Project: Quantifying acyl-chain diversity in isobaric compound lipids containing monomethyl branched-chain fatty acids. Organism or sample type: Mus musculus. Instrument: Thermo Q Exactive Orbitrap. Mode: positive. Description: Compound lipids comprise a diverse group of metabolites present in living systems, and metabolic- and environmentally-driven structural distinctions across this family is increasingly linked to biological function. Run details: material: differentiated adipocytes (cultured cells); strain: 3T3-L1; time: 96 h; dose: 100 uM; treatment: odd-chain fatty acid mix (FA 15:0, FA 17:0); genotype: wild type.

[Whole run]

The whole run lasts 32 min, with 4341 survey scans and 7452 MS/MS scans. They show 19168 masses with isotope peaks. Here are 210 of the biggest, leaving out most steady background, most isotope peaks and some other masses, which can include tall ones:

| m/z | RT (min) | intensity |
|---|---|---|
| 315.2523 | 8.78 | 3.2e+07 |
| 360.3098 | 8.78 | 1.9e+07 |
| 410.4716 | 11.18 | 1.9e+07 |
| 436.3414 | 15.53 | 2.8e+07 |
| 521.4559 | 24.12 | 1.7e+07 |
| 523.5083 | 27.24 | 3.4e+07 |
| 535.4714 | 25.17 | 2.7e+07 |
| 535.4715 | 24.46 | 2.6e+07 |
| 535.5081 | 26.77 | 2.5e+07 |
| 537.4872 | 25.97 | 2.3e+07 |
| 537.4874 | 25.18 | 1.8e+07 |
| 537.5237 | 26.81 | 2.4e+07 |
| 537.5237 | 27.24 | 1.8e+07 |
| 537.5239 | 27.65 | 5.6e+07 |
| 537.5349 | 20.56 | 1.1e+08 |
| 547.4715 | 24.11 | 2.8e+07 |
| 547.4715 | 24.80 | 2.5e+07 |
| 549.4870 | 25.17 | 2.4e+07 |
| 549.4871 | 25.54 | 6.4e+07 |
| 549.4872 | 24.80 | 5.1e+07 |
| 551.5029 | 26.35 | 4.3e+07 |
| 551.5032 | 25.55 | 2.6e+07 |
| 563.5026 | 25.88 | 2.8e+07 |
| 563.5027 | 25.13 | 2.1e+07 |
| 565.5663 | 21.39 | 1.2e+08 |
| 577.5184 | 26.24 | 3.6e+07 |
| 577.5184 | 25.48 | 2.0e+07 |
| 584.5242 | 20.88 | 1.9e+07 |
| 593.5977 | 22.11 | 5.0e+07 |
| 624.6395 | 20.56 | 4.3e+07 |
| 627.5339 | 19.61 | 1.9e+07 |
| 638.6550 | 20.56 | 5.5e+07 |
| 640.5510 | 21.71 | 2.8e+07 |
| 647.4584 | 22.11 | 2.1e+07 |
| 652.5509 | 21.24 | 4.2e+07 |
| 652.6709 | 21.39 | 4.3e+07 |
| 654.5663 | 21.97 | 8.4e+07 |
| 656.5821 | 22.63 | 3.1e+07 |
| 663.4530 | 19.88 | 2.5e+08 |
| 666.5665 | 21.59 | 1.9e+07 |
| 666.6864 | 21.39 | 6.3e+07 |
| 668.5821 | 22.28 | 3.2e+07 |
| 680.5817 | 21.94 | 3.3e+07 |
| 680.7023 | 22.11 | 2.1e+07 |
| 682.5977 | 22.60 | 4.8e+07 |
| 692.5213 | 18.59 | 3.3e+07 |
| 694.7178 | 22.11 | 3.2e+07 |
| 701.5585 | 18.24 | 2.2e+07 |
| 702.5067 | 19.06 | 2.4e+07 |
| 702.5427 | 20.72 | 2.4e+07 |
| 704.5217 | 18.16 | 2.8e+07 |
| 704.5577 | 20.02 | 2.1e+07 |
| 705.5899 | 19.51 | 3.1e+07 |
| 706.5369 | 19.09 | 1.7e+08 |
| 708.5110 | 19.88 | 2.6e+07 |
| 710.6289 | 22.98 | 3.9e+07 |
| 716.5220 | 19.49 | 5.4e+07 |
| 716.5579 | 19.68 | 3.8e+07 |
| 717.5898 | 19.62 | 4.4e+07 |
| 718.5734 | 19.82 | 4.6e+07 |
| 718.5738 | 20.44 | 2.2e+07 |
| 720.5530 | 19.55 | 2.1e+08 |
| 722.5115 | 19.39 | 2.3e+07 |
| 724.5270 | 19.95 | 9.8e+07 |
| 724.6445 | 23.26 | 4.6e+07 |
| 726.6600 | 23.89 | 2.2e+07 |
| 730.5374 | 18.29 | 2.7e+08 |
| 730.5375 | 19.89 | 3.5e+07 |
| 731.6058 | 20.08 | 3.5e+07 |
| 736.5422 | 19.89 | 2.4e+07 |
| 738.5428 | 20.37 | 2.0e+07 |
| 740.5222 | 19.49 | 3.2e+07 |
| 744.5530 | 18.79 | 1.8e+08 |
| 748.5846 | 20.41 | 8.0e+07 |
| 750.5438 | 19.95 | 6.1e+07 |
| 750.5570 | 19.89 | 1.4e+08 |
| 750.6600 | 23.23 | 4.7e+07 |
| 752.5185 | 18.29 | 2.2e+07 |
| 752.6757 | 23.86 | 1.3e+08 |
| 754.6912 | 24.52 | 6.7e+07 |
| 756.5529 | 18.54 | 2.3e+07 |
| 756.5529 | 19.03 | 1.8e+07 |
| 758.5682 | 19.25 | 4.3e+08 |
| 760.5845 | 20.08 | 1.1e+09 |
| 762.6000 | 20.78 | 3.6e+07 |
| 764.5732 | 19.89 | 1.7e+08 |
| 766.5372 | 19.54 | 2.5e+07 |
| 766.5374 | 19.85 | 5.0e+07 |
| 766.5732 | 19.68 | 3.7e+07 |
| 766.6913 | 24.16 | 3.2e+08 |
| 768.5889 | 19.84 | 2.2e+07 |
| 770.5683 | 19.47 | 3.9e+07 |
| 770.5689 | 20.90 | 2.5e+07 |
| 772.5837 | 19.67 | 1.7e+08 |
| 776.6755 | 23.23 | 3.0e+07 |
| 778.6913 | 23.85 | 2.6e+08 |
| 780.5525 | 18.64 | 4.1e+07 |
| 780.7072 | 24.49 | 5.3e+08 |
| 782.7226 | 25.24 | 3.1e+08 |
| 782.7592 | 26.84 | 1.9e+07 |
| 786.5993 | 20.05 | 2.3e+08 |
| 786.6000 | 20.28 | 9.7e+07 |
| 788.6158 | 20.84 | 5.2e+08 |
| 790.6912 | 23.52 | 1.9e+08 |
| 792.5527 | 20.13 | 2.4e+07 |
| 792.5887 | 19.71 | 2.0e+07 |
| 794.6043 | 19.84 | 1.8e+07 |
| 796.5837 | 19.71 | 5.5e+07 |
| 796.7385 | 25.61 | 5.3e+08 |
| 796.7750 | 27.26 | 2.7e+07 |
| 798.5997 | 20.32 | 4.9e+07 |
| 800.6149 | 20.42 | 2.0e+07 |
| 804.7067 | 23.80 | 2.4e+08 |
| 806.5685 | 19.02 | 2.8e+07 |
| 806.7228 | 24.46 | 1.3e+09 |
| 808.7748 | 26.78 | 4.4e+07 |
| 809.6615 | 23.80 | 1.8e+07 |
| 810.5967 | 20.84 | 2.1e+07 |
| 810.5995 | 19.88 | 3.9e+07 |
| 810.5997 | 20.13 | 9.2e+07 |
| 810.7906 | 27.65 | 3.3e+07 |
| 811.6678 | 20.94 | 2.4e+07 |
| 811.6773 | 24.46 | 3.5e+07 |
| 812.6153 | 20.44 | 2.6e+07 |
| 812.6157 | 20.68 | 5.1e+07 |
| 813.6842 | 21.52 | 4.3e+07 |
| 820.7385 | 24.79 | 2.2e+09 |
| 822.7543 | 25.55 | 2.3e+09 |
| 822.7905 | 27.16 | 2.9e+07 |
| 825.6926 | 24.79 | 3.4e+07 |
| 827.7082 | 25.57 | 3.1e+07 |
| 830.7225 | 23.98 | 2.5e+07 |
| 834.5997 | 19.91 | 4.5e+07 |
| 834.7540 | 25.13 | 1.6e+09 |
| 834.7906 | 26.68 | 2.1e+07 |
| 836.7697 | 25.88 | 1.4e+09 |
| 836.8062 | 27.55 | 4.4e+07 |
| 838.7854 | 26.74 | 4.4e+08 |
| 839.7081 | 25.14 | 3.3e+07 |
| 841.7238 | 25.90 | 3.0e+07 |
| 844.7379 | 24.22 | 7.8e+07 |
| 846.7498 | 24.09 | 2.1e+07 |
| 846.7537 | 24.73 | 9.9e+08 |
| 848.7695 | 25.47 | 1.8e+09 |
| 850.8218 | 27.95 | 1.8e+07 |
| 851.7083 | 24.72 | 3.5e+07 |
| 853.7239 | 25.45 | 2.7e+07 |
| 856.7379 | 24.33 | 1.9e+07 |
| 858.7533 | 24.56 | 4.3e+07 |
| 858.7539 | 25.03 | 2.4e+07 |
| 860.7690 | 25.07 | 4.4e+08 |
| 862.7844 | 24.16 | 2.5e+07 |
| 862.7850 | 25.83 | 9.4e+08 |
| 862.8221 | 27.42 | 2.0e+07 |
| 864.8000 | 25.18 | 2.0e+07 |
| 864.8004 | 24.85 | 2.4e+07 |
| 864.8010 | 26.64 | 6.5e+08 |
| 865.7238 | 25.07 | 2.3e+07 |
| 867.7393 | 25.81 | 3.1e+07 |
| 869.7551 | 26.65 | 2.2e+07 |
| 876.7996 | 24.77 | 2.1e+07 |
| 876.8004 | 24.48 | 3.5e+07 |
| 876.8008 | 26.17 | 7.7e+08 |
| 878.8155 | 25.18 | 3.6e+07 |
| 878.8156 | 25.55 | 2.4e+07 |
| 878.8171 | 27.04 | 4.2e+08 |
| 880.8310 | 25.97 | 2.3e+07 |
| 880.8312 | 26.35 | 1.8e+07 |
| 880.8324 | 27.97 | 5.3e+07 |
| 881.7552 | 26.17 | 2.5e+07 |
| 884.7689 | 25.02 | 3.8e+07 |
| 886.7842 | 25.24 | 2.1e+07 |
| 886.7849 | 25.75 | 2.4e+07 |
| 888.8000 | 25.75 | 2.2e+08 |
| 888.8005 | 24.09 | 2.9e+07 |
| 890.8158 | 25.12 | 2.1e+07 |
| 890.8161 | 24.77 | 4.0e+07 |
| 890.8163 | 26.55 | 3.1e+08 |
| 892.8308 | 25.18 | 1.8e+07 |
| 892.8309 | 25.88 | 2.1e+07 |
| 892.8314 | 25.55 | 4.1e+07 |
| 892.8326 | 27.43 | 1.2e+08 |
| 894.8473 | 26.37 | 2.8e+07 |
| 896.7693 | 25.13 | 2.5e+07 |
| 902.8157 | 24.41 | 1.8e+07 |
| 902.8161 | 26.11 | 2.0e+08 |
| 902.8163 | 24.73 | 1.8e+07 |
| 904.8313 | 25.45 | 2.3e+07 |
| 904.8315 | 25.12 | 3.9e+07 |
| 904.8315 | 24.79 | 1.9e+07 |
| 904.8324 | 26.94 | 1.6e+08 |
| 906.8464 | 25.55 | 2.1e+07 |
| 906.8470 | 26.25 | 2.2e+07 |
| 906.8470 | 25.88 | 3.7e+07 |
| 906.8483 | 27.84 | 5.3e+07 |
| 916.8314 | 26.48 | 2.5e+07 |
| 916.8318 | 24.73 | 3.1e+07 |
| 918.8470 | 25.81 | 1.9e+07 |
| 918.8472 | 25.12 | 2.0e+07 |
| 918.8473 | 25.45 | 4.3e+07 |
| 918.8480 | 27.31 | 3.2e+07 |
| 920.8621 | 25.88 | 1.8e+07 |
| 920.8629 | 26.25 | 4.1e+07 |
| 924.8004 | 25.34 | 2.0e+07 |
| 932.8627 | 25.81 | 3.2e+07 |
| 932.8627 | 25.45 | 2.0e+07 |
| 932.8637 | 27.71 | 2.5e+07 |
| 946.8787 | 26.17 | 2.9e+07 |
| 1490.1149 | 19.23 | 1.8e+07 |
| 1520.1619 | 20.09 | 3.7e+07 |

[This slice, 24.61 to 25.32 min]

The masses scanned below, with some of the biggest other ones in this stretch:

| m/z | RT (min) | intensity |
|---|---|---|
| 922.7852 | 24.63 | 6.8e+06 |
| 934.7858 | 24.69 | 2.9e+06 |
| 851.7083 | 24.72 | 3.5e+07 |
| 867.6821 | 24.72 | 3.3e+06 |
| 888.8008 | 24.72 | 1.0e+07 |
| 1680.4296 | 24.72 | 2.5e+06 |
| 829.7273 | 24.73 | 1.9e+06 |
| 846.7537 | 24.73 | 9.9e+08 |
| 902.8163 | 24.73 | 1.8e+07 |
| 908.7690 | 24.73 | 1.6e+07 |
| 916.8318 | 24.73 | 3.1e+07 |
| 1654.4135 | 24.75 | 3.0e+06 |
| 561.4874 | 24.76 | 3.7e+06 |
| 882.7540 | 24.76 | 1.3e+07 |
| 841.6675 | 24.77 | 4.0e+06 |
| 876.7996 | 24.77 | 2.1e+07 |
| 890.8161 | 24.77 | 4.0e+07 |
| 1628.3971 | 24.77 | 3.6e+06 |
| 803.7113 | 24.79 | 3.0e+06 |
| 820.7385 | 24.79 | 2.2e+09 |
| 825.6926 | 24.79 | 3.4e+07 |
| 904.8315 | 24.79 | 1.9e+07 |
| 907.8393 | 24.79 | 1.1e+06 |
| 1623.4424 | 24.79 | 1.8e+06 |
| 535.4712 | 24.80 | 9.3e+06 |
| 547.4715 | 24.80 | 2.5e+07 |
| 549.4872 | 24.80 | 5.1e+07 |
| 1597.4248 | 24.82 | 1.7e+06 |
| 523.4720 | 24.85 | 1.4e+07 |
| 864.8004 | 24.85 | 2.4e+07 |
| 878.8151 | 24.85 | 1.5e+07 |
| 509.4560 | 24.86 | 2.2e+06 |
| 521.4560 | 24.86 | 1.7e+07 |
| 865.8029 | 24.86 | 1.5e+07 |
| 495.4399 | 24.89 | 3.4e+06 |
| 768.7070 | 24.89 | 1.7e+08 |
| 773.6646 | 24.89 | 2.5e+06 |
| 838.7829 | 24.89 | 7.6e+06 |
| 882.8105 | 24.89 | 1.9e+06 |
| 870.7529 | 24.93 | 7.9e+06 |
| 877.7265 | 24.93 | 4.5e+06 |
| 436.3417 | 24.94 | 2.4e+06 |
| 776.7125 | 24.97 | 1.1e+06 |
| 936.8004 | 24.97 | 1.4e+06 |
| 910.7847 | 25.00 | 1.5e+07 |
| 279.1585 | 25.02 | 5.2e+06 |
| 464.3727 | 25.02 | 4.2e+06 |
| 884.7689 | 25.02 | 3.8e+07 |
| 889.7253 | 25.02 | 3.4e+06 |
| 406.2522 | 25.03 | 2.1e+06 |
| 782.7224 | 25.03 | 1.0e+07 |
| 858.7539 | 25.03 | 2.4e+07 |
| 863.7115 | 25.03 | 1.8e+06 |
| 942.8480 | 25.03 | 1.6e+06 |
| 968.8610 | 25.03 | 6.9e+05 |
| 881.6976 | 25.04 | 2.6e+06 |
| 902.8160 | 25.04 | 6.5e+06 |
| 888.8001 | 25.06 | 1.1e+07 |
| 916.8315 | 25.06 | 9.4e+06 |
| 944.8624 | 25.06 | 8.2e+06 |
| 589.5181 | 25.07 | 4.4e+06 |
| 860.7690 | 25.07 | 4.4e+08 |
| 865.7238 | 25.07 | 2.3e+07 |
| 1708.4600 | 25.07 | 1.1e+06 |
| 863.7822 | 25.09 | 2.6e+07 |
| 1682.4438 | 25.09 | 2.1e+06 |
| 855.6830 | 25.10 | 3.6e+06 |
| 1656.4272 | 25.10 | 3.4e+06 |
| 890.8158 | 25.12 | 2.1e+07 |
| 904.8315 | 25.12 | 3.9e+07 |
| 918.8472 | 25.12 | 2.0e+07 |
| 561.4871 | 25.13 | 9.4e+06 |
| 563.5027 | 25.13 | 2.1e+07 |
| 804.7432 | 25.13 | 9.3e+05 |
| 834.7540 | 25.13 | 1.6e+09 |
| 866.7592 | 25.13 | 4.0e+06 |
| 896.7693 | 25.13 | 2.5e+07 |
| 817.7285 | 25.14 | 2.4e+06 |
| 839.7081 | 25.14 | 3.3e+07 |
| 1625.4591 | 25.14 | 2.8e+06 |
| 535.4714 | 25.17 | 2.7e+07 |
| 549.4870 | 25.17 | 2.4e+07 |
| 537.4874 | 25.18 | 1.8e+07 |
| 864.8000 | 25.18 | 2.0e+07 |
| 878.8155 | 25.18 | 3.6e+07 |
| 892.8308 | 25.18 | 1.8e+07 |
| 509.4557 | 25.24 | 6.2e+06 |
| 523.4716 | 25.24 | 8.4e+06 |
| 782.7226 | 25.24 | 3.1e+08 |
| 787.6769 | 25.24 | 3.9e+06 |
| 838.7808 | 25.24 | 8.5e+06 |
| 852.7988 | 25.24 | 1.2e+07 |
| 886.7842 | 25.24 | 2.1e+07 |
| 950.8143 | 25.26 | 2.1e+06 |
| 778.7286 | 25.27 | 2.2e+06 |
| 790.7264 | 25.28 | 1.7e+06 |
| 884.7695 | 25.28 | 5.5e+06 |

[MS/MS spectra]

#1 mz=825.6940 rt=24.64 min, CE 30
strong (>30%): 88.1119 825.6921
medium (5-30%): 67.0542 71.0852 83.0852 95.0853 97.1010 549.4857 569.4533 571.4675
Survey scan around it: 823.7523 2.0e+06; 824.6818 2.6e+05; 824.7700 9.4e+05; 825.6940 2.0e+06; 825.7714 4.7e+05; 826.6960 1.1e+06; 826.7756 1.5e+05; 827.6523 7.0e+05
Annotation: Ion formula C51H94NaO6+; adduct and structure open. Likely class: Glycerolipids. This scan alone may not settle the call.

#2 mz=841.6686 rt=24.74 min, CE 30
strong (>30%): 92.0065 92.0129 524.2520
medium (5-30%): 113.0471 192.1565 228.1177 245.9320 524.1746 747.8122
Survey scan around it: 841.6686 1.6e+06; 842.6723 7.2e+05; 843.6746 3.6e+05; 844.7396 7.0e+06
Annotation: Comes out with scan 1, and together they fit one molecule, C51H94O6, as [M+Na]+ there and [M+K]+ here. So this ion is probably C51H94KO6+.

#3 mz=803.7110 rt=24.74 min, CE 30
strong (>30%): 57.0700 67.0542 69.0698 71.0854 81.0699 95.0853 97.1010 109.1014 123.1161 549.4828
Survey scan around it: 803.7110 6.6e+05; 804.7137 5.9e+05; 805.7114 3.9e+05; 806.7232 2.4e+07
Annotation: Appears at about the same time as scan 1, and the two masses fit one molecule, C51H94O6, as [M+Na]+ there and [M+H]+ here. The ion is then C51H95O6+.

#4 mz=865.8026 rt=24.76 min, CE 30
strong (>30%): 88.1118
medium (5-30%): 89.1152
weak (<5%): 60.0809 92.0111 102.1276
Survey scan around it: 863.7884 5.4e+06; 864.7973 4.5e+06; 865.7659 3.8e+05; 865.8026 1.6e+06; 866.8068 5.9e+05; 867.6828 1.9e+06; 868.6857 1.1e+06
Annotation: Best ion formula, uncertain: C54H106NO6+. The selected precursor is its M+1 isotope peak.

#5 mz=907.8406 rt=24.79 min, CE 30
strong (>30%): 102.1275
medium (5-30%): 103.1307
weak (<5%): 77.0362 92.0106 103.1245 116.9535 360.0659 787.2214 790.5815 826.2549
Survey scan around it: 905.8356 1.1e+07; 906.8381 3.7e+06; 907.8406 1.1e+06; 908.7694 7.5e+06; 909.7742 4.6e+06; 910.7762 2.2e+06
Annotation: Best ion formula, uncertain: C56H111N2O6+. Another ion of the same compound would help confirm this.

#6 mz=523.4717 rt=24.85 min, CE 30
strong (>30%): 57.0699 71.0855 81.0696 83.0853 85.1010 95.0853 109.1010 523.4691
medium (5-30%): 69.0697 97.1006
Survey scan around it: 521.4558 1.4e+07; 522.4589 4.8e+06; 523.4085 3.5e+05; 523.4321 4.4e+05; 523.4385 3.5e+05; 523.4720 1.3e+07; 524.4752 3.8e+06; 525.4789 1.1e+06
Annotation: Fragment formulas: 95.0853 C7H11+, 85.1010 C6H13+, 71.0855 C5H11+, 57.0699 C4H9+. Ion formula C33H63O4+; adduct and structure open. Likely class: Glycerolipids.

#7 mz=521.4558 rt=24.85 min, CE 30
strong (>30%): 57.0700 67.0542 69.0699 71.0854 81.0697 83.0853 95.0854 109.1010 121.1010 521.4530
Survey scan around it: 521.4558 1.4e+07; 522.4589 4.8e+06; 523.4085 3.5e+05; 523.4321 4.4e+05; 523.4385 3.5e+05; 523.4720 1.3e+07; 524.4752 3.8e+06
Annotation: Assigned ions: 95.0854 C7H11+, 57.0700 C4H9+. Ion formula C33H61O4+; adduct and structure open. Likely class: Glycerolipids.

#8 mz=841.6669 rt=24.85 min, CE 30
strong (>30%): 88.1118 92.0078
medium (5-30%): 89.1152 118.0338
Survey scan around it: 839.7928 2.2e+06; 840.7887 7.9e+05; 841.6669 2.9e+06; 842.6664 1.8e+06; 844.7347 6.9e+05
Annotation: Elutes with scan 3, and the two masses fit one molecule, C51H94O6, as [M+H]+ there and [M+K]+ here. The ion is then C51H94KO6+.

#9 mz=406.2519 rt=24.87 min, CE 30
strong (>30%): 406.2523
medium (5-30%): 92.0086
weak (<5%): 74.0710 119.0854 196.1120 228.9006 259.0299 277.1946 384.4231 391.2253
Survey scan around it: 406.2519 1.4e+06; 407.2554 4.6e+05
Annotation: Ion formula C30H32N+; adduct and structure open. This scan alone may not settle the call.

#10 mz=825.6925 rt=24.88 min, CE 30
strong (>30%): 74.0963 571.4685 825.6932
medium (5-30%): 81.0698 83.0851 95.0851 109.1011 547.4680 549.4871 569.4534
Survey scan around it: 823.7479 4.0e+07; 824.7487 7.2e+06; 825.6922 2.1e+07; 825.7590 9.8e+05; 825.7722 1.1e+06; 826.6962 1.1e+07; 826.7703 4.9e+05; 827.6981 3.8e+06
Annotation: Appears at about the same time as scan 3, and together they fit one molecule, C51H94O6, as [M+H]+ there and [M+Na]+ here. That would make the ion C51H94NaO6+.

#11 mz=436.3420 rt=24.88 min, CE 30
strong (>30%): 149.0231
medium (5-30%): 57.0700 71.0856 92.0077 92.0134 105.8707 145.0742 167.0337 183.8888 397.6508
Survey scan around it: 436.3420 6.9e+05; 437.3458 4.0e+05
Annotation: Assigned ions: 167.0337 C8H7O4+, 149.0231 C8H5O3+, 71.0856 C5H11+, 57.0700 C4H9+. Likely formula C26H42O4 ([M+NH4]+, ion C26H46NO4+). Likely class: Benzene and substituted derivatives.
Possible structures for C26H42O4 [M+NH4]+ (probability):
  Dinonyl phthalate, CCCCCCCCCOC(=O)c1ccccc1C(=O)OCCCCCCCCC: 0.11
  Octyl decyl phthalate, CCCCCCCCCCOC(=O)c1ccccc1C(=O)OCCCCCCCC: 0.05
  1-O-heptyl 2-O-undecyl benzene-1,2-dicarboxylate, CCCCCCCCCCCOC(=O)c1ccccc1C(=O)OCCCCCCC: 0.04
  bis(2-ethylheptyl) benzene-1,2-dicarboxylate, CCCCCC(CC)COC(=O)c1ccccc1C(=O)OCC(CC)CCCCC: 0.03
  none of these: 0.77

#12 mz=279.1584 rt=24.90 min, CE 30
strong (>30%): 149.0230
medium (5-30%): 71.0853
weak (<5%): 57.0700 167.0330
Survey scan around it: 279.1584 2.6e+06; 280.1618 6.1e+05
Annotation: Assigned ions: 149.0230 C8H5O3+, 71.0853 C5H11+, 57.0700 C4H9+. [M+H]+ of C16H22O4; best candidate, uncertain: MEHP, CCCCC(CC)COC(=O)c1ccccc1C(=O)O. Likely class: Benzene and substituted derivatives.
Possible structures for C16H22O4 [M+H]+ (probability):
  MEHP, CCCCC(CC)COC(=O)c1ccccc1C(=O)O: 0.67
  Octyl hydrogen phthalate, CCCCCCCCOC(=O)c1ccccc1C(=O)O: 0.04
  none of these: 0.29

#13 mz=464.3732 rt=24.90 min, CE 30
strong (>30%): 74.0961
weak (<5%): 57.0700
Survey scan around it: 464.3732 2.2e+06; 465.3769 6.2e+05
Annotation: Best ion formula, uncertain: C28H50NO4+.

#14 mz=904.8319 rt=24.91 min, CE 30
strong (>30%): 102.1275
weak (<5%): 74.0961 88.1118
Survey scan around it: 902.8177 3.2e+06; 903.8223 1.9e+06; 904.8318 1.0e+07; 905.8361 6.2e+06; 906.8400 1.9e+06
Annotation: Best ion formula, uncertain: C57H110NO6+.

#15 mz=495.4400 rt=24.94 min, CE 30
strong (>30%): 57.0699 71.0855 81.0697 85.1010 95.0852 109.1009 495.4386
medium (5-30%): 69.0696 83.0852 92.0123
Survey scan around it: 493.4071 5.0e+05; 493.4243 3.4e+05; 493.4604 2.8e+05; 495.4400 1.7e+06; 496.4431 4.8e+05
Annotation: Assigned ions: 109.1009 C8H13+, 95.0852 C7H11+, 85.1010 C6H13+, 81.0697 C6H9+, 71.0855 C5H11+, 57.0699 C4H9+. Ion formula C31H59O4+; adduct and structure open. Likely class: Glycerolipids.

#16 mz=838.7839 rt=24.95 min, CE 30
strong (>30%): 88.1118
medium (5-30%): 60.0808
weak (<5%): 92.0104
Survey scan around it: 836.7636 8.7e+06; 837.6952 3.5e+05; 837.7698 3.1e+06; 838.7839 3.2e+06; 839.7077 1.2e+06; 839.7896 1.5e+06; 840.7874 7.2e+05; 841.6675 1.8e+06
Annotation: Best ion formula, uncertain: C52H104NO6+.

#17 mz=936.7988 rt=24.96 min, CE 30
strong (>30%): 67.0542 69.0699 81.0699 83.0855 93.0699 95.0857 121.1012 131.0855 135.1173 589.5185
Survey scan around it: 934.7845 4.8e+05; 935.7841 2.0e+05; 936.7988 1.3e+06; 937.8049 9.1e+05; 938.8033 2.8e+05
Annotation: Fragments: 589.5185 C38H69O4+, 95.0857 C7H11+. Ion formula C60H106NO6+; adduct and structure open. Likely class: Glycerolipids.

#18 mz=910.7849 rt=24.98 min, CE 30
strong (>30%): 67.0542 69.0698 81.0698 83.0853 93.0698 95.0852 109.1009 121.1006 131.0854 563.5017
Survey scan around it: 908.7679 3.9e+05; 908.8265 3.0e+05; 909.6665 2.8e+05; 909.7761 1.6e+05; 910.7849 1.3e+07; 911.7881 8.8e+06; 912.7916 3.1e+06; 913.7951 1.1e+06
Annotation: Peaks explained: 95.0852 C7H11+, 81.0698 C6H9+. triacylglycerol; TG 55:6; C58H100O6; [M+NH4]+.

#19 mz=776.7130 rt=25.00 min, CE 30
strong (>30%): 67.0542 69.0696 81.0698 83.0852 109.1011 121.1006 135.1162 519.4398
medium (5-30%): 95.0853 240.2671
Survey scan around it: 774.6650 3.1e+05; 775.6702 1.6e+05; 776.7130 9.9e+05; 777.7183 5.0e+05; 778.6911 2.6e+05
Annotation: Assigned product ions: 519.4398 C33H59O4+, 121.1006 C9H13+, 109.1011 C8H13+, 69.0696 C5H9+. Best ion formula, uncertain: C49H94NO5+.

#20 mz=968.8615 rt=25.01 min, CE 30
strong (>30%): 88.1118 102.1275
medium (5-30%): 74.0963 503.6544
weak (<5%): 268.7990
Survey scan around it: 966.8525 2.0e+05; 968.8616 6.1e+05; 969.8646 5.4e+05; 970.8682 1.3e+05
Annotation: Small ions: 102.1275 C6H16N+, 88.1118 C5H14N+, 74.0963 C4H12N+.

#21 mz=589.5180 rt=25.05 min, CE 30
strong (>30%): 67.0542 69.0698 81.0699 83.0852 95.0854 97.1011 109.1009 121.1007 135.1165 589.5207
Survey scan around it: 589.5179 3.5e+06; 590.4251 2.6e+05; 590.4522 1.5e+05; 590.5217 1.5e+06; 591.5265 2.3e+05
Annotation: Fragment formulas: 95.0854 C7H11+, 83.0852 C6H11+, 81.0699 C6H9+, 69.0698 C5H9+. Ion formula C38H69O4+; adduct and structure open. Likely class: Glycerolipids.

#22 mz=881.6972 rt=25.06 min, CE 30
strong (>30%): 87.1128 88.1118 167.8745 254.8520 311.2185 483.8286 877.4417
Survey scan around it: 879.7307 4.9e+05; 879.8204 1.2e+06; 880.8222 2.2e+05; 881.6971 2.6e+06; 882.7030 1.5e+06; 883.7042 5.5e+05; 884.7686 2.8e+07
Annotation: Ion formula C54H98KO6+; adduct and structure open. Another ion of the same compound would help confirm this. Much of the strong signal is not assigned to this ion.

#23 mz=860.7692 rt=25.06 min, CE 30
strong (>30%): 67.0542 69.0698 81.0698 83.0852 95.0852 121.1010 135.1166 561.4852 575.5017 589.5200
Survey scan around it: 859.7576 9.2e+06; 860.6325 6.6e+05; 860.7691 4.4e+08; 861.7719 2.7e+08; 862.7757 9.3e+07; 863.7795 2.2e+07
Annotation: Assigned ions: 575.5017 C37H67O4+, 561.4852 C36H65O4+, 95.0852 C7H11+, 83.0852 C6H11+, 81.0698 C6H9+, 69.0698 C5H9+. Level 3: TG 51:3 | C54H98O6 | [M+NH4]+.

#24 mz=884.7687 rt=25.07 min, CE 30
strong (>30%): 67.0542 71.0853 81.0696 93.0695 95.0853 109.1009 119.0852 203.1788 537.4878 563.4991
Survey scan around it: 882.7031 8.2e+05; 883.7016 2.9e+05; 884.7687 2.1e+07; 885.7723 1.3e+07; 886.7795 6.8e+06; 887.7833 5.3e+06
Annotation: Peaks explained: 537.4878 C34H65O4+, 109.1009 C8H13+, 95.0853 C7H11+, 81.0696 C6H9+. [M+NH4]+ of TG 53:5, C56H98O6 (rule-based lipid annotation). Sum composition; the individual chains are not resolved.

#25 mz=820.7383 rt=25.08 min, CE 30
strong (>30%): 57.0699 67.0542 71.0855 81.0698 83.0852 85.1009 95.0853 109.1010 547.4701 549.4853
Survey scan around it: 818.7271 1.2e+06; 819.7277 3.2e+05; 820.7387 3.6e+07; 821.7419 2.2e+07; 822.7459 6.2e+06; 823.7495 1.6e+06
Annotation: This mass peaks at the same time as that of scan 3, and together they fit one molecule, C51H94O6, as [M+H]+ there and [M+NH4]+ here. Peaks explained: 549.4853 C35H65O4+, 547.4701 C35H63O4+, 95.0853 C7H11+, 81.0698 C6H9+. Lipid: TG 48:2 (C51H94O6, [M+NH4]+). Sum composition; the individual chains are not resolved.

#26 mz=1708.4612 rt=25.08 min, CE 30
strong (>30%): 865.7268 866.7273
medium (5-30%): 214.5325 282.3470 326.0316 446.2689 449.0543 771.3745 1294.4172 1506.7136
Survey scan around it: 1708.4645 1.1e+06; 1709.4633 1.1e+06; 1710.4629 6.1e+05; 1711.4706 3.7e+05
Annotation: Appears at about the same time as scan 23, and the two masses fit one molecule, C54H98O6, as [M+NH4]+ there and [2M+Na]+ here. So this ion is probably C108H196NaO12+.

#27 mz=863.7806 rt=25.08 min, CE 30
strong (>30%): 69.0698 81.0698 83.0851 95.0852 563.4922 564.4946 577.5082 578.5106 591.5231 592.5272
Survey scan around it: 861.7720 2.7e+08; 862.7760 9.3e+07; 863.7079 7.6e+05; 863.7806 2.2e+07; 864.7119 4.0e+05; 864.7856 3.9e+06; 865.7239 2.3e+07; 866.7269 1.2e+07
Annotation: Ion formula C53H103N2O6+; adduct and structure open. Another ion of the same compound would help confirm this.

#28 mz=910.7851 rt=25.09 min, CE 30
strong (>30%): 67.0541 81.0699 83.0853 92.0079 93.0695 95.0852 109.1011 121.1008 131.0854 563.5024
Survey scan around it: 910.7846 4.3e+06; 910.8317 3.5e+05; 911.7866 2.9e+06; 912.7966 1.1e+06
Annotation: Assigned ions: 563.5024 C36H67O4+, 95.0852 C7H11+, 81.0699 C6H9+. Best ion formula, uncertain: C58H104NO6+.

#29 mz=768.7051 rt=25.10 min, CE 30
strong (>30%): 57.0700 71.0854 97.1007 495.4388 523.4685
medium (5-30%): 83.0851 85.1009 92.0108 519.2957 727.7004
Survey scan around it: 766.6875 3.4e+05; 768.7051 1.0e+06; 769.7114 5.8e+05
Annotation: Assigned product ions: 495.4388 C31H59O4+, 97.1007 C7H13+, 71.0854 C5H11+, 57.0700 C4H9+. Level 3: TG 44:0 | C47H90O6 | [M+NH4]+.

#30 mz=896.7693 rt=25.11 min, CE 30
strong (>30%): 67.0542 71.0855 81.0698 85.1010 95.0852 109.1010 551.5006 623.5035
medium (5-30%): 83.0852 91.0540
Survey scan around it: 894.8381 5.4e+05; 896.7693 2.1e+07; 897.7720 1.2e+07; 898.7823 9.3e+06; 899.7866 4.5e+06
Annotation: Fragments: 623.5035 C41H67O4+, 551.5006 C35H67O4+, 95.0852 C7H11+, 85.1010 C6H13+, 81.0698 C6H9+, 71.0855 C5H11+. triacylglycerol; TG 54:6; C57H98O6; [M+NH4]+. Sum composition; the individual chains are not resolved.

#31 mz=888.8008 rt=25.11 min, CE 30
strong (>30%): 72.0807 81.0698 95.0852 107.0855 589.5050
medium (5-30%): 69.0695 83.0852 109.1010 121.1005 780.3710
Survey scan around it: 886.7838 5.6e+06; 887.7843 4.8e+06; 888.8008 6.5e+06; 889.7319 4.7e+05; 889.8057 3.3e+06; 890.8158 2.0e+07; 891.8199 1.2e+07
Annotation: Peaks explained: 107.0855 C8H11+, 95.0852 C7H11+, 81.0698 C6H9+. Ion formula C56H106NO6+; adduct and structure open.

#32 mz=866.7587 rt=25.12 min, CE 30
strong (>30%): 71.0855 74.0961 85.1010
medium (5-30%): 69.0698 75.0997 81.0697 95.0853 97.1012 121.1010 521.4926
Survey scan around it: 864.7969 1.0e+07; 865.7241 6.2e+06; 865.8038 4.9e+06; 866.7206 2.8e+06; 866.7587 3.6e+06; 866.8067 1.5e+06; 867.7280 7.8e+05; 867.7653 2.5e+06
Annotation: Best ion formula, uncertain: C56H100NO5+. Another ion of the same compound would help confirm this. The spectrum may be mixed.

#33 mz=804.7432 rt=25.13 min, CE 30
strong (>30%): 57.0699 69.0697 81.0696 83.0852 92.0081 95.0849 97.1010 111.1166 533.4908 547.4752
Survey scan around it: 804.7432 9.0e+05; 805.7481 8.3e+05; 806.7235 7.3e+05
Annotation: Fragments: 97.1010 C7H13+, 69.0697 C5H9+. Best ion formula, uncertain: C51H98NO5+.

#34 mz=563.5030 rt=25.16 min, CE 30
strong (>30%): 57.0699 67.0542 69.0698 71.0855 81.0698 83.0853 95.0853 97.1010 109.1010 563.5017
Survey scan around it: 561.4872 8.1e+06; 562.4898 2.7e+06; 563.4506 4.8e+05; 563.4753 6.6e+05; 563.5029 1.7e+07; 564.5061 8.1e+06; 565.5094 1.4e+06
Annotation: Fragment formulas: 95.0853 C7H11+, 81.0698 C6H9+, 71.0855 C5H11+, 57.0699 C4H9+. Ion formula C36H67O4+; adduct and structure open. Likely class: Glycerolipids.

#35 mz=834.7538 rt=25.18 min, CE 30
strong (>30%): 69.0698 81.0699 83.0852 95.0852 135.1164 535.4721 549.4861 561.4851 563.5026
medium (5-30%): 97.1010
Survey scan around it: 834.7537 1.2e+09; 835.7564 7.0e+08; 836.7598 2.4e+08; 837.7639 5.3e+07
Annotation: Fragment formulas: 563.5026 C36H67O4+, 81.0699 C6H9+. triacylglycerol; TG 49:2; C52H96O6; [M+NH4]+. Sum composition; the individual chains are not resolved.

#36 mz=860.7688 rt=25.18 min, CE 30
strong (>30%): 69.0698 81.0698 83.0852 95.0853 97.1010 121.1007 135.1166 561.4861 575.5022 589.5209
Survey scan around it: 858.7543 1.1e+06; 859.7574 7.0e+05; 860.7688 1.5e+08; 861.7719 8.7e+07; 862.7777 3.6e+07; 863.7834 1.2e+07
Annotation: Fragment formulas: 575.5022 C37H67O4+, 561.4861 C36H65O4+. Lipid: TG 51:3 (C54H98O6, [M+NH4]+). Sum composition; the individual chains are not resolved.

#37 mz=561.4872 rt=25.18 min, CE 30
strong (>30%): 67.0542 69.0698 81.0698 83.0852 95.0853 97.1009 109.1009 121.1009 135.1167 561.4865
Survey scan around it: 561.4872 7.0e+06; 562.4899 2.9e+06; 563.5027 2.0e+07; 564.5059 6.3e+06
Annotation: Elutes with scan 35, whose fragments include this mass, so it may be a piece formed before the scan. Without that clue: Fragment formulas: 95.0853 C7H11+, 81.0698 C6H9+. Ion formula C36H65O4+; adduct and structure open.

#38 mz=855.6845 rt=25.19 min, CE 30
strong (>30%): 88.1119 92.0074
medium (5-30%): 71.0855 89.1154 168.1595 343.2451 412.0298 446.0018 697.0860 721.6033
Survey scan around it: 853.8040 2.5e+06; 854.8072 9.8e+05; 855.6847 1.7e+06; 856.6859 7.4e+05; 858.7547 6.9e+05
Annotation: Comes out with scan 35, and the two masses fit one molecule, C52H96O6, as [M+NH4]+ there and [M+K]+ here. So this ion is probably C52H96KO6+.

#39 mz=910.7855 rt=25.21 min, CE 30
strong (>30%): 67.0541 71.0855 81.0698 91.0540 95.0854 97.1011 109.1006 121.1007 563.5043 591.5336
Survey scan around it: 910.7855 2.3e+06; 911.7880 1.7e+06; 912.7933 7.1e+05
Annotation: Assigned product ions: 591.5336 C38H71O4+, 95.0854 C7H11+, 81.0698 C6H9+, 67.0541 C5H7+. Ion formula C58H104NO6+; adduct and structure open. Likely class: Glycerolipids.

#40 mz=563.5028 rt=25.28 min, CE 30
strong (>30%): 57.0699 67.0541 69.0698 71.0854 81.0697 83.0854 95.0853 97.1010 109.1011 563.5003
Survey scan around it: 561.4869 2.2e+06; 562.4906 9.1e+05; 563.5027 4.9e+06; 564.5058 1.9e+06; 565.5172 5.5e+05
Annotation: Elutes with scan 35, whose fragments include this mass, so it may be a piece formed before the scan. From this scan alone: Ion formula C36H67O4+; adduct and structure open. Likely class: Glycerolipids.

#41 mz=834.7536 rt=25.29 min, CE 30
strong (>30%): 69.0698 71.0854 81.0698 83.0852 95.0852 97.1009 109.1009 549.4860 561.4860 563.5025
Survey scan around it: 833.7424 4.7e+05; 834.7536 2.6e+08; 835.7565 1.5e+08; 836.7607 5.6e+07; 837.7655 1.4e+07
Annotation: Assigned ions: 563.5025 C36H67O4+, 561.4860 C36H65O4+, 549.4860 C35H65O4+, 109.1009 C8H13+, 95.0852 C7H11+, 81.0698 C6H9+. triacylglycerol; TG 49:2; C52H96O6; [M+NH4]+. Only the total of carbons and double bonds is known.

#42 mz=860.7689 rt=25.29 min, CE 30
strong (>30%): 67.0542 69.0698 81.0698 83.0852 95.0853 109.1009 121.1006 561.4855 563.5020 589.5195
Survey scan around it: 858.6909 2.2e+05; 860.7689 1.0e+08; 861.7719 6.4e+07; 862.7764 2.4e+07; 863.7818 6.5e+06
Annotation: Fragments: 563.5020 C36H67O4+, 109.1009 C8H13+, 95.0853 C7H11+, 83.0852 C6H11+, 81.0698 C6H9+, 67.0542 C5H7+. Level 3: TG 51:3 | C54H98O6 | [M+NH4]+. Sum composition; the individual chains are not resolved.

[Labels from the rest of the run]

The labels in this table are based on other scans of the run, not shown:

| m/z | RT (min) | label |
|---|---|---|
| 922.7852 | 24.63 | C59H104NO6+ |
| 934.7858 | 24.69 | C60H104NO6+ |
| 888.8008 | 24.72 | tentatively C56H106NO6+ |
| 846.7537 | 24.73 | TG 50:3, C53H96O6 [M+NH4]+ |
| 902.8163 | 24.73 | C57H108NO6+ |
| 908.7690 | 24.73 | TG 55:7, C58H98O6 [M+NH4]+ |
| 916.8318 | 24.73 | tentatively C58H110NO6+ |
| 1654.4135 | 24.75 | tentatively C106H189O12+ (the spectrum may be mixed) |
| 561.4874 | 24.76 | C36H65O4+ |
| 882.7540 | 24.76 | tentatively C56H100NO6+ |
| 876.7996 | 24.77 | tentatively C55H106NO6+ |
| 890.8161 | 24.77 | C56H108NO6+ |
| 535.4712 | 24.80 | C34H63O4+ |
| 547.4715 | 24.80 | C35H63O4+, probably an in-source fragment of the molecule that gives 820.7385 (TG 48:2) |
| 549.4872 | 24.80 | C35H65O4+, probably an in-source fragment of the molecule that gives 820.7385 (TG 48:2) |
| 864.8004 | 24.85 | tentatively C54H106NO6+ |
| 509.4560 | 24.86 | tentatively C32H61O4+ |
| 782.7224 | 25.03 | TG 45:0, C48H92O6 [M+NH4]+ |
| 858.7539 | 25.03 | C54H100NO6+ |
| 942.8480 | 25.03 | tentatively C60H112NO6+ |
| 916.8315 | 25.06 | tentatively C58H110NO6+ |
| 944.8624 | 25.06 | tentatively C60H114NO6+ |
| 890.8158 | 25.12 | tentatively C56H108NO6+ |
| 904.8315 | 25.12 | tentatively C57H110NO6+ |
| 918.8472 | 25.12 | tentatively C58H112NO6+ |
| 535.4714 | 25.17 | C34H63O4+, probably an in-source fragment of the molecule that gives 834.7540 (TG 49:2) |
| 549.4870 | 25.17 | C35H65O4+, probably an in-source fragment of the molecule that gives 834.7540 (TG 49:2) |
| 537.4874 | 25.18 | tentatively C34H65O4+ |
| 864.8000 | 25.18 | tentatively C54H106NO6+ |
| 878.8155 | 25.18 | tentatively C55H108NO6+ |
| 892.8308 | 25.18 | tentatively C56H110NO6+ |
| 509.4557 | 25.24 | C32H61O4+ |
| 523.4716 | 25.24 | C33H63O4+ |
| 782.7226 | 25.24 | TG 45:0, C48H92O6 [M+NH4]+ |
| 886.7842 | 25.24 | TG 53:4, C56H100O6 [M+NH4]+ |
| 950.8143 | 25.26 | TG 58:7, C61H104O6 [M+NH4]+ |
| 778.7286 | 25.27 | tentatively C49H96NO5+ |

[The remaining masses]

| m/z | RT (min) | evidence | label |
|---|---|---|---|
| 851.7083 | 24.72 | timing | probably [M+Na]+ of the molecule that gives 846.7537 (TG 50:3) |
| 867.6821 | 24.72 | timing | probably [M+K]+ of the molecule that gives 846.7537 (TG 50:3) |
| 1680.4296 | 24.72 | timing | probably [2M+Na]+ of the molecule that gives 846.7537 (TG 50:3) |
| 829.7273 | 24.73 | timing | probably [M+H]+ of the molecule that gives 846.7537 (TG 50:3) |
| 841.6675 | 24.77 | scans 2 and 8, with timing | probably [M+K]+ of the molecule that gives 820.7385 (TG 48:2) |
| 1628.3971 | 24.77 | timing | probably [2M+Na]+ of the molecule that gives 820.7385 (TG 48:2) |
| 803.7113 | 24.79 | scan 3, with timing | probably [M+H]+ of the molecule that gives 820.7385 (TG 48:2) |
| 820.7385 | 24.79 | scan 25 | TG 48:2, C51H94O6 [M+NH4]+ |
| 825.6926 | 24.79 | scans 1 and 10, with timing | probably [M+Na]+ of the molecule that gives 820.7385 (TG 48:2) |
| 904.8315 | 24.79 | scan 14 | tentatively C57H110NO6+ |
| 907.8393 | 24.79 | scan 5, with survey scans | probably an isotope peak of 904.8315, and not the ion that its scan alone suggests |
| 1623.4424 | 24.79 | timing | probably [2M+NH4]+ of the molecule that gives 820.7385 (TG 48:2) |
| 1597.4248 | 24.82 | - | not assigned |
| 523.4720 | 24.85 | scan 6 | C33H63O4+ |
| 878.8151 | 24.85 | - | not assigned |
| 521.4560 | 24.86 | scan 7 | C33H61O4+ |
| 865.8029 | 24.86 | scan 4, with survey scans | probably an isotope peak of 864.8004 |
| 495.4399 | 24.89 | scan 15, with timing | C31H59O4+, probably an in-source fragment of the molecule that gives 768.7070 (TG 44:0) |
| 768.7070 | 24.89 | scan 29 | TG 44:0, C47H90O6 [M+NH4]+ |
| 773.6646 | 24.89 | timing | probably [M+Na]+ of the molecule that gives 768.7070 (TG 44:0) |
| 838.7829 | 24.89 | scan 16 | tentatively C52H104NO6+ |
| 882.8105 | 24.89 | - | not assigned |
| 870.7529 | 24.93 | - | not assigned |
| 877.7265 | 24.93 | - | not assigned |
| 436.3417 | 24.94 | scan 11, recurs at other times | probably C26H42O4 [M+NH4]+ (perhaps background, or a peak's tail) |
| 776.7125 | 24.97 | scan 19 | tentatively C49H94NO5+ |
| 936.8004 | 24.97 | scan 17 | C60H106NO6+ |
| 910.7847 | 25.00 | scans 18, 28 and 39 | TG 55:6, C58H100O6 [M+NH4]+ |
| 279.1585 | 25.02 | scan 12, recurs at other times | tentatively MEHP, C16H22O4 [M+H]+, usually a lab contaminant (perhaps background, or a peak's tail) |
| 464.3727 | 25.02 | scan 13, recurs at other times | tentatively C28H50NO4+ (perhaps background, or a peak's tail) |
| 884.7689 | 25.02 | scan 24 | TG 53:5, C56H98O6 [M+NH4]+ |
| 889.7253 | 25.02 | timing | probably [M+Na]+ of the molecule that gives 884.7689 (TG 53:5) |
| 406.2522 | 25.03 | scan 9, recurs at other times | probably C30H32N+ (perhaps background, or a peak's tail) |
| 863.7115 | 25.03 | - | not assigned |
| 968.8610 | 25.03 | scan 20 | not assigned |
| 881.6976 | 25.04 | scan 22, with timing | probably [M+K]+ of the molecule that gives 860.7690 (TG 51:3) |
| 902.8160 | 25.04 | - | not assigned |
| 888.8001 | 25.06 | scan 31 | C56H106NO6+ |
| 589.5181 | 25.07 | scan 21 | C38H69O4+ |
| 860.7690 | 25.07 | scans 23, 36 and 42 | TG 51:3, C54H98O6 [M+NH4]+ |
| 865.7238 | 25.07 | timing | probably [M+Na]+ of the molecule that gives 860.7690 (TG 51:3) |
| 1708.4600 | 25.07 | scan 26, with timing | probably [2M+Na]+ of the molecule that gives 860.7690 (TG 51:3) |
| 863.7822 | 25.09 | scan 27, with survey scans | probably an isotope peak of 860.7690, and not the ion that its scan alone suggests |
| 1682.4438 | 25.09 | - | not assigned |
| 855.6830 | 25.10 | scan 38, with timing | probably [M+K]+ of the molecule that gives 834.7540 (TG 49:2) |
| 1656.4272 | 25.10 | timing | probably [2M+Na]+ of the molecule that gives 834.7540 (TG 49:2) |
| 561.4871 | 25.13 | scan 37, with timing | C36H65O4+, probably an in-source fragment of the molecule that gives 834.7540 (TG 49:2) |
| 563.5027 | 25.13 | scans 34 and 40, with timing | C36H67O4+, probably an in-source fragment of the molecule that gives 834.7540 (TG 49:2) |
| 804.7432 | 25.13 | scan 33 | tentatively C51H98NO5+ |
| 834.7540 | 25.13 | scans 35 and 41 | TG 49:2, C52H96O6 [M+NH4]+ |
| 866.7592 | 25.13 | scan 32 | tentatively C56H100NO5+ (the spectrum may be mixed) |
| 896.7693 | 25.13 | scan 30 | TG 54:6, C57H98O6 [M+NH4]+ |
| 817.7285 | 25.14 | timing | probably [M+H]+ of the molecule that gives 834.7540 (TG 49:2) |
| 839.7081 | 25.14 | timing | probably [M+Na]+ of the molecule that gives 834.7540 (TG 49:2) |
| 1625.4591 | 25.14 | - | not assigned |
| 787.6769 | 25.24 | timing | probably [M+Na]+ of the molecule that gives 782.7226 (TG 45:0) |
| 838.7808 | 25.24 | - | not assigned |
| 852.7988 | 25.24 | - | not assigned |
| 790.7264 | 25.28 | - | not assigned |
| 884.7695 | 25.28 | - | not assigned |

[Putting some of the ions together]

- At 24.73 min, 5 masses probably come from one molecule, TG 50:3 (C53H96O6): 846.7537 [M+NH4]+, 829.7273 [M+H]+, 851.7083 [M+Na]+, 867.6821 [M+K]+ and 1680.4296 [2M+Na]+.
- At 24.79 min, 8 masses probably come from one molecule, TG 48:2 (C51H94O6): 820.7385 [M+NH4]+, 803.7113 [M+H]+, 825.6926 [M+Na]+, 841.6675 [M+K]+, 1628.3971 [2M+Na]+, 1623.4424 [2M+NH4]+, 547.4715 fragment and 549.4872 fragment.
- At 24.89 min, 3 masses probably come from one molecule, TG 44:0 (C47H90O6): 768.7070 [M+NH4]+, 773.6646 [M+Na]+ and 495.4399 fragment.
- At 25.02 min, 2 masses probably come from one molecule, TG 53:5 (C56H98O6): 884.7689 [M+NH4]+ and 889.7253 [M+Na]+.
- At 25.07 min, 4 masses probably come from one molecule, TG 51:3 (C54H98O6): 860.7690 [M+NH4]+, 865.7238 [M+Na]+, 881.6976 [M+K]+ and 1708.4600 [2M+Na]+.
- At 25.13 min, 9 masses probably come from one molecule, TG 49:2 (C52H96O6): 834.7540 [M+NH4]+, 817.7285 [M+H]+, 839.7081 [M+Na]+, 855.6830 [M+K]+, 1656.4272 [2M+Na]+, 535.4714 fragment, 549.4870 fragment, 561.4871 fragment and 563.5027 fragment.
- At 25.24 min, 2 masses probably come from one molecule, TG 45:0 (C48H92O6): 782.7226 [M+NH4]+ and 787.6769 [M+Na]+.